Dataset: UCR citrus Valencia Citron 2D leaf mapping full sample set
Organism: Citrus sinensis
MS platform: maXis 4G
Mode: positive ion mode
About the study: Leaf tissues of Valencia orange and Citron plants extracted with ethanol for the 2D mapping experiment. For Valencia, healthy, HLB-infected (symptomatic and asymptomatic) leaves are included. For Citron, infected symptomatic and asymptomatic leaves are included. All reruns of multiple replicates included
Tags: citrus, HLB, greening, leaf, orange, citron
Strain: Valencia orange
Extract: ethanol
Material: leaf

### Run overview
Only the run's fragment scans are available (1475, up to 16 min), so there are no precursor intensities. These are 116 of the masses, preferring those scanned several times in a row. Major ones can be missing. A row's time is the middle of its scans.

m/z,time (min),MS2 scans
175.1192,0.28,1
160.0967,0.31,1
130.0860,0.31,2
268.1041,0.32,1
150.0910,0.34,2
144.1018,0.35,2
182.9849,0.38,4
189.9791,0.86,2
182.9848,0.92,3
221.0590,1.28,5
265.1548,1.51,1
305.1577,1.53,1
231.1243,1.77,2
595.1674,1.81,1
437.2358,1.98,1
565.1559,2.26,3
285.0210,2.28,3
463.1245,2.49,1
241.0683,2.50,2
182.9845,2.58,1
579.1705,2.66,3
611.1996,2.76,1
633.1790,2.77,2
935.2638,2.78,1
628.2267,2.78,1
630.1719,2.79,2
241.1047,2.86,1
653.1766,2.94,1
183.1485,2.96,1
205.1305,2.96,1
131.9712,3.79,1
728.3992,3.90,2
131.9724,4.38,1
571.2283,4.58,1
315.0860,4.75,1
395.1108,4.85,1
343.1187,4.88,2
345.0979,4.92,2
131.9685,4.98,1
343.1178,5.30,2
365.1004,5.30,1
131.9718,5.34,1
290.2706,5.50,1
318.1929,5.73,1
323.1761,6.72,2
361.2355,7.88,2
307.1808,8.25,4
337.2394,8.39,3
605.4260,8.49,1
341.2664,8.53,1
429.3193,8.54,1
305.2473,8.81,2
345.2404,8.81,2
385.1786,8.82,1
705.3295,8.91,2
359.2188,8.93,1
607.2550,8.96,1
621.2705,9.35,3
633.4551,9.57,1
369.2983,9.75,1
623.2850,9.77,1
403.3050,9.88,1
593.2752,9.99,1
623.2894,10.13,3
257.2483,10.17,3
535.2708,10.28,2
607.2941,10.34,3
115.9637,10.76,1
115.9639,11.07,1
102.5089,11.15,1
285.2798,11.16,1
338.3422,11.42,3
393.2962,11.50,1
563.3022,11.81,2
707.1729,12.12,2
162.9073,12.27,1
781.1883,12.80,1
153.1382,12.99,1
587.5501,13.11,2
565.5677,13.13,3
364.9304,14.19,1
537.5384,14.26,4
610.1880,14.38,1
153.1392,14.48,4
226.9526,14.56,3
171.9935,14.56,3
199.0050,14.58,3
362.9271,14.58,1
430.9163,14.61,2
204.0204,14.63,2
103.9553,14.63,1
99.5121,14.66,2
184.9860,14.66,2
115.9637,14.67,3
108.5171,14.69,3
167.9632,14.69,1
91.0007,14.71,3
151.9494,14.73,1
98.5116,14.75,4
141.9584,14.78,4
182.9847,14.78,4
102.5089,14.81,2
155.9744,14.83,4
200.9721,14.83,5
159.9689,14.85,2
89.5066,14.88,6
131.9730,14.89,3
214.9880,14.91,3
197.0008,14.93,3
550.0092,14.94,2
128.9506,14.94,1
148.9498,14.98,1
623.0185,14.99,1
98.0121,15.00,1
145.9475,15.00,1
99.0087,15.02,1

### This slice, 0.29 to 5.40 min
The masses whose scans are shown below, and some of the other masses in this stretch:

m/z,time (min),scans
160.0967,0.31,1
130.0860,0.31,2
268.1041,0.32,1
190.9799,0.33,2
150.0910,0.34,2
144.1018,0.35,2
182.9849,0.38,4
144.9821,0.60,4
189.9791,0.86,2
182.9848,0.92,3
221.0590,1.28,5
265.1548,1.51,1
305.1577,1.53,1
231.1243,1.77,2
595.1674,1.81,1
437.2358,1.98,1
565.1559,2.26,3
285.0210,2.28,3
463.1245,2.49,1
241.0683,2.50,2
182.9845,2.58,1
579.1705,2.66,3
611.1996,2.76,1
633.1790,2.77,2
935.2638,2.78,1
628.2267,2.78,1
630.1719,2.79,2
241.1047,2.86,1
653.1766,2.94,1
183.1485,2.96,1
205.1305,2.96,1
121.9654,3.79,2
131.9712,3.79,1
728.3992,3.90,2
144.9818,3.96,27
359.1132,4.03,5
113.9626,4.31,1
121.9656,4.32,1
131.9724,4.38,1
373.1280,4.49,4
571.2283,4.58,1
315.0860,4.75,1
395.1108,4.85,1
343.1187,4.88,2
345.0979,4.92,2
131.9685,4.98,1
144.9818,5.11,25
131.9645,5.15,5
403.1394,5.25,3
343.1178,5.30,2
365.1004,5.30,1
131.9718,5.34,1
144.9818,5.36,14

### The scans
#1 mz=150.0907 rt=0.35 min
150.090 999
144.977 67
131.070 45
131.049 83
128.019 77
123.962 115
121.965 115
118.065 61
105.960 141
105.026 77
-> Composition C9H12NO+; not identified further. A better scan would help confirm this.

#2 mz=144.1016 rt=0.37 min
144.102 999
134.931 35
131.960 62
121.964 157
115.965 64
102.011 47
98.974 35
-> Composition C7H14NO2+; not identified further. A better scan would help confirm this.

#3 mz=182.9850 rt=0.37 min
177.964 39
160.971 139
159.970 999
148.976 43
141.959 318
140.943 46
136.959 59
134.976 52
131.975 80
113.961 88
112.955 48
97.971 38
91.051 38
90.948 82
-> Reads as inorganic or metal-containing ion. Confidence 0.80.

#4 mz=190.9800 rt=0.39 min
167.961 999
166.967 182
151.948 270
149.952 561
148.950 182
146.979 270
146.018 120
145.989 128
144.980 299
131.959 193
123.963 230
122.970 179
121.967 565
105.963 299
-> Reads as inorganic or metal-containing ion. Confidence 0.80.

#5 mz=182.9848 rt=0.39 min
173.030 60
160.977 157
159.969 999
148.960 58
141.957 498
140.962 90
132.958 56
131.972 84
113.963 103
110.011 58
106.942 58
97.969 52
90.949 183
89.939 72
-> Reads as inorganic or metal-containing ion. Confidence 0.80.

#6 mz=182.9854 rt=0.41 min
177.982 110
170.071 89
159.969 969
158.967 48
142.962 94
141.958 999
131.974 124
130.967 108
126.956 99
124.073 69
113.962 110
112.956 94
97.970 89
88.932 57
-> Reads as inorganic or metal-containing ion. Confidence 0.80.

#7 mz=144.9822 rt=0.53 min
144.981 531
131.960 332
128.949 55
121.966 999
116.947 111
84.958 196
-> Reads as inorganic or metal-containing ion. Confidence 0.80.

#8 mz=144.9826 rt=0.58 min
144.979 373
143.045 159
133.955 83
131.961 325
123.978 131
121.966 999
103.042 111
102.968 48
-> Reads as inorganic or metal-containing ion. A better scan would help confirm this. Confidence 0.78.

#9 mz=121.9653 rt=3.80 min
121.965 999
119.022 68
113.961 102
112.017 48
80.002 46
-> Reads as inorganic or metal-containing ion. A better scan would help confirm this. Confidence 0.74.

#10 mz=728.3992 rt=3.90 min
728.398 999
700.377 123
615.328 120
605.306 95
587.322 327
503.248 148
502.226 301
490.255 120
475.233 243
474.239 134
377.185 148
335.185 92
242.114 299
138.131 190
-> Ion formula probably C36H54N7O9+. A better scan would help confirm this. Confidence 0.77.
Fragment ions: m/z 377.185 C23H25N2O3+ | m/z 728.398 C36H54N7O9+ precursor
Possible structures for C36H53N7O9 [M+H]+ (probability): CC(C)CC1NC(=O)C(Cc2ccc(O)cc2)NC(=O)CNC(=O)C(CO)NC(=O)C2CCCN2C(=O)C2CCCN2C(=O)C(CC(C)C)NC1=O 0.10 | Citrusin III, CC(C)CC1NC(=O)C2CCCN2C(=O)C(CO)NC(=O)CNC(=O)C(Cc2ccc(O)cc2)NC(=O)C2CCCN2C(=O)C(CC(C)C)NC1=O 0.03 | something else 0.87

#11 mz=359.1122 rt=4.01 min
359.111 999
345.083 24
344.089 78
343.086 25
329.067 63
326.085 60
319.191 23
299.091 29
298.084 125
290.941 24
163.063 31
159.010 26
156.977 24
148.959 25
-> Likely formula C19H18O7 ([M+H]+, ion C19H19O7+).

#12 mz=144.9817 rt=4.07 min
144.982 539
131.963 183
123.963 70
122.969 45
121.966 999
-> Reads as inorganic or metal-containing ion. Confidence 0.80.

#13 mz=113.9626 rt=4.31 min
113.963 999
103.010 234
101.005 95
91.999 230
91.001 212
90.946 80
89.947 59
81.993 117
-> Reads as inorganic or metal-containing ion. A better scan would help confirm this. Confidence 0.61.

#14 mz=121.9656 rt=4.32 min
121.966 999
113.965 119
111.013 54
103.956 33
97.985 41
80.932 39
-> Reads as inorganic or metal-containing ion. A better scan would help confirm this. Confidence 0.74.

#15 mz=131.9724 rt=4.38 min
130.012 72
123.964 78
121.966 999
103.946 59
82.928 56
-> Reads as inorganic or metal-containing ion. A better scan would help confirm this. Confidence 0.77.

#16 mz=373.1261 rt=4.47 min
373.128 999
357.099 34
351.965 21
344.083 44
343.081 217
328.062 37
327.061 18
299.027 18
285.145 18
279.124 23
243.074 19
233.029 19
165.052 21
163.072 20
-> Likely formula C20H20O7 ([M+H]+, ion C20H21O7+). A better scan would help confirm this. Confidence 0.80.
Fragment ions: m/z 343.081 C18H15O7+ | m/z 373.128 C20H21O7+ precursor

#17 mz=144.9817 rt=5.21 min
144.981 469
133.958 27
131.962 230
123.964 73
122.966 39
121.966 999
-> Reads as inorganic or metal-containing ion. Confidence 0.80.

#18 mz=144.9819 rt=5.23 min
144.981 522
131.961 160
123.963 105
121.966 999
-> Reads as inorganic or metal-containing ion. Confidence 0.80.

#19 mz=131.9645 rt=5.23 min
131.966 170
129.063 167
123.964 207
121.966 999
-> Reads as inorganic or metal-containing ion. A better scan would help confirm this. Confidence 0.77.

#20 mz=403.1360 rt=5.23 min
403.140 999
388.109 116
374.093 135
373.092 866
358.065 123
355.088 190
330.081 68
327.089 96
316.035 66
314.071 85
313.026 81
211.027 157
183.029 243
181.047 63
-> [M+H]+ of C21H22O8; a weak lead is Nobiletin, COc1ccc(-c2cc(=O)c3c(OC)c(OC)c(OC)c(OC)c3o2)cc1OC or something close to it. Confidence 0.58.
Fragment ions: m/z 183.029 C8H7O5+ | m/z 373.092 C19H17O8+ | m/z 403.140 C21H23O8+ precursor
Possible structures for C21H22O8 [M+H]+ (probability): Nobiletin, COc1ccc(-c2cc(=O)c3c(OC)c(OC)c(OC)c(OC)c3o2)cc1OC 0.11 | COc1ccc(OC)c(-c2cc(=O)c3c(OC)c(OC)c(OC)c(OC)c3o2)c1 0.04 | Hexamethylquercetagetin, COc1ccc(-c2oc3cc(OC)c(OC)c(OC)c3c(=O)c2OC)cc1OC 0.04 | something else 0.81

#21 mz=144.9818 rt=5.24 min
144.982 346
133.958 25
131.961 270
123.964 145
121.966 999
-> Reads as inorganic or metal-containing ion. Confidence 0.80.

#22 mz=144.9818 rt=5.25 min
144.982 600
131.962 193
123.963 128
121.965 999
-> Reads as inorganic or metal-containing ion. Confidence 0.80.

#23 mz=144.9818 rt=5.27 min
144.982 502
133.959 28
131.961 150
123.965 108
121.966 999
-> Reads as inorganic or metal-containing ion. Confidence 0.80.

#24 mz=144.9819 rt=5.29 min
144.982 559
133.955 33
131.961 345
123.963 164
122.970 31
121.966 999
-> Reads as inorganic or metal-containing ion. Confidence 0.80.

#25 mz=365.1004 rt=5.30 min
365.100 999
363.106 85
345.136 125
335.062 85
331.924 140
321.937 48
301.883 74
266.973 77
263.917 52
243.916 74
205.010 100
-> Ion formula probably C19H18NaO6+. A better scan would help confirm this.

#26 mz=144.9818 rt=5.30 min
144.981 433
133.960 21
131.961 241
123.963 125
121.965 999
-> Reads as inorganic or metal-containing ion. Confidence 0.80.

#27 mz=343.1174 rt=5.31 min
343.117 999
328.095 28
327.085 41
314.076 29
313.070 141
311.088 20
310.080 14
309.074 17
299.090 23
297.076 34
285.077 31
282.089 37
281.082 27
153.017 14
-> C19H18O6, [M+H]+: Scutellarein tetramethyl ether or an isomer (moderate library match). COc1ccc(-c2cc(=O)c3c(OC)c(OC)c(OC)cc3o2)cc1.
Fragment ions: m/z 153.017 C7H5O4+ | m/z 281.082 C17H13O4+ | m/z 285.077 C16H13O5+ | m/z 297.076 C17H13O5+ | m/z 299.090 C17H15O5+ | m/z 309.074 C18H13O5+ | m/z 311.088 C18H15O5+ | m/z 313.070 C17H13O6+ | m/z 327.085 C18H15O6+ | m/z 343.117 C19H19O6+ precursor

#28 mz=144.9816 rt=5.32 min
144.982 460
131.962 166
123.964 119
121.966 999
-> Reads as inorganic or metal-containing ion. Confidence 0.80.

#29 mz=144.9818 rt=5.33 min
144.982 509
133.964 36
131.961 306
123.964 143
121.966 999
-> Reads as inorganic or metal-containing ion. Confidence 0.80.

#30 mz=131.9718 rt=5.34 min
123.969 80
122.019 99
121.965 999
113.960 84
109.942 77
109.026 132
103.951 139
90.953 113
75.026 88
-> Reads as inorganic or metal-containing ion. Confidence 0.80.

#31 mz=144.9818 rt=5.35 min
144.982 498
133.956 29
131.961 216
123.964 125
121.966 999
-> Reads as inorganic or metal-containing ion. Confidence 0.80.

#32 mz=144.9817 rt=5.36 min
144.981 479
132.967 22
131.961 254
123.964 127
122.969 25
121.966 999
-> Reads as inorganic or metal-containing ion. Confidence 0.80.

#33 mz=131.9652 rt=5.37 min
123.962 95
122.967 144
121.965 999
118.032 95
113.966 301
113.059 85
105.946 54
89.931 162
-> Reads as inorganic or metal-containing ion. A better scan would help confirm this. Confidence 0.72.

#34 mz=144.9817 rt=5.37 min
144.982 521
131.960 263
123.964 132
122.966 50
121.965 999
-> Reads as inorganic or metal-containing ion. Confidence 0.80.

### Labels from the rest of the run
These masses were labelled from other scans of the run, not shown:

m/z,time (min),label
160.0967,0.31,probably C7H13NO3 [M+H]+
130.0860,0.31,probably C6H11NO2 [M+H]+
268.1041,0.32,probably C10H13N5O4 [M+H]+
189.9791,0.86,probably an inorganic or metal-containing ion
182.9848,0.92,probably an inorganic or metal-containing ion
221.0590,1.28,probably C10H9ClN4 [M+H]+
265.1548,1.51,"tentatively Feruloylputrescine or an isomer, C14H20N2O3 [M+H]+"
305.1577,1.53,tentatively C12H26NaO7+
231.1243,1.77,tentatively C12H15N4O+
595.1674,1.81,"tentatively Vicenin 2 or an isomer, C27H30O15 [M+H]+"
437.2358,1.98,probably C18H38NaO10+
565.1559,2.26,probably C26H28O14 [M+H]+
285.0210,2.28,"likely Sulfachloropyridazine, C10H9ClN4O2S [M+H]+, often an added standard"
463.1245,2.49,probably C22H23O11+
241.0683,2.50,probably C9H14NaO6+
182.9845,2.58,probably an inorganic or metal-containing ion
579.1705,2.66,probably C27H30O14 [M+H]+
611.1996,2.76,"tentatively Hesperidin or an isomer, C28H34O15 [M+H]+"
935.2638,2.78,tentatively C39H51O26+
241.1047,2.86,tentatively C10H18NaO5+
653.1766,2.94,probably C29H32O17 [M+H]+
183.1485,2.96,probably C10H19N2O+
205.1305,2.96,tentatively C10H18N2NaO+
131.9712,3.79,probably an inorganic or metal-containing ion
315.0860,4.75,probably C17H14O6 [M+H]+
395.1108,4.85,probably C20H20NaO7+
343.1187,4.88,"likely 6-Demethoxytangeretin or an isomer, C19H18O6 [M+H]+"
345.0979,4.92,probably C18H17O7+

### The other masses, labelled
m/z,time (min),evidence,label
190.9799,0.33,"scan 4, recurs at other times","probably an inorganic or metal-containing ion (perhaps background, or a peak's tail)"
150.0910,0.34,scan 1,probably C9H12NO+
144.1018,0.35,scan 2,probably C7H14NO2+
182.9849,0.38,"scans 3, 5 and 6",probably an inorganic or metal-containing ion
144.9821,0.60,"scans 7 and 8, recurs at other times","probably an inorganic or metal-containing ion (perhaps background, or a peak's tail)"
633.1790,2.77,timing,probably [M+Na]+ of the molecule that gives 611.1996 (tentatively Hesperidin or an isomer)
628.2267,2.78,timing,probably [M+NH4]+ of the molecule that gives 611.1996 (tentatively Hesperidin or an isomer)
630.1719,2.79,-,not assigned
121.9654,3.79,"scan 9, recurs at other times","probably an inorganic or metal-containing ion (perhaps background, or a peak's tail)"
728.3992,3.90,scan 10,tentatively C36H54N7O9+
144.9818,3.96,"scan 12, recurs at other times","probably an inorganic or metal-containing ion (perhaps background, or a peak's tail)"
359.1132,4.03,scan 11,probably C19H18O7 [M+H]+
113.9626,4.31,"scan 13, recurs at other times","probably an inorganic or metal-containing ion (perhaps background, or a peak's tail)"
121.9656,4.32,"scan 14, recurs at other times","probably an inorganic or metal-containing ion (perhaps background, or a peak's tail)"
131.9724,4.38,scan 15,probably an inorganic or metal-containing ion
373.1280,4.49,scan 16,probably C20H20O7 [M+H]+
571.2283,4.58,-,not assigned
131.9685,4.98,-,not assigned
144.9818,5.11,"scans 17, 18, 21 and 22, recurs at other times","probably an inorganic or metal-containing ion (perhaps background, or a peak's tail)"
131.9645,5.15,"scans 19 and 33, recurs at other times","probably an inorganic or metal-containing ion (perhaps background, or a peak's tail)"
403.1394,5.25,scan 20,"tentatively Nobiletin or an isomer, C21H22O8 [M+H]+"
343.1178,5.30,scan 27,"tentatively Scutellarein tetramethyl ether or an isomer, C19H18O6 [M+H]+"
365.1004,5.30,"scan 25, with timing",probably [M+Na]+ of the molecule that gives 343.1178 (tentatively Scutellarein tetramethyl ether or an isomer)
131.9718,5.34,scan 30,probably an inorganic or metal-containing ion
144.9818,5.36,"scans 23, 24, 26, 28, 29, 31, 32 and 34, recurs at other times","probably an inorganic or metal-containing ion (perhaps background, or a peak's tail)"

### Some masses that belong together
- At 2.76 min, 3 masses probably come from one molecule, tentatively Hesperidin or an isomer (C28H34O15): 611.1996 [M+H]+, 633.1790 [M+Na]+ and 628.2267 [M+NH4]+.
- At 5.30 min, 2 masses probably come from one molecule, tentatively Scutellarein tetramethyl ether or an isomer (C19H18O6): 343.1178 [M+H]+ and 365.1004 [M+Na]+.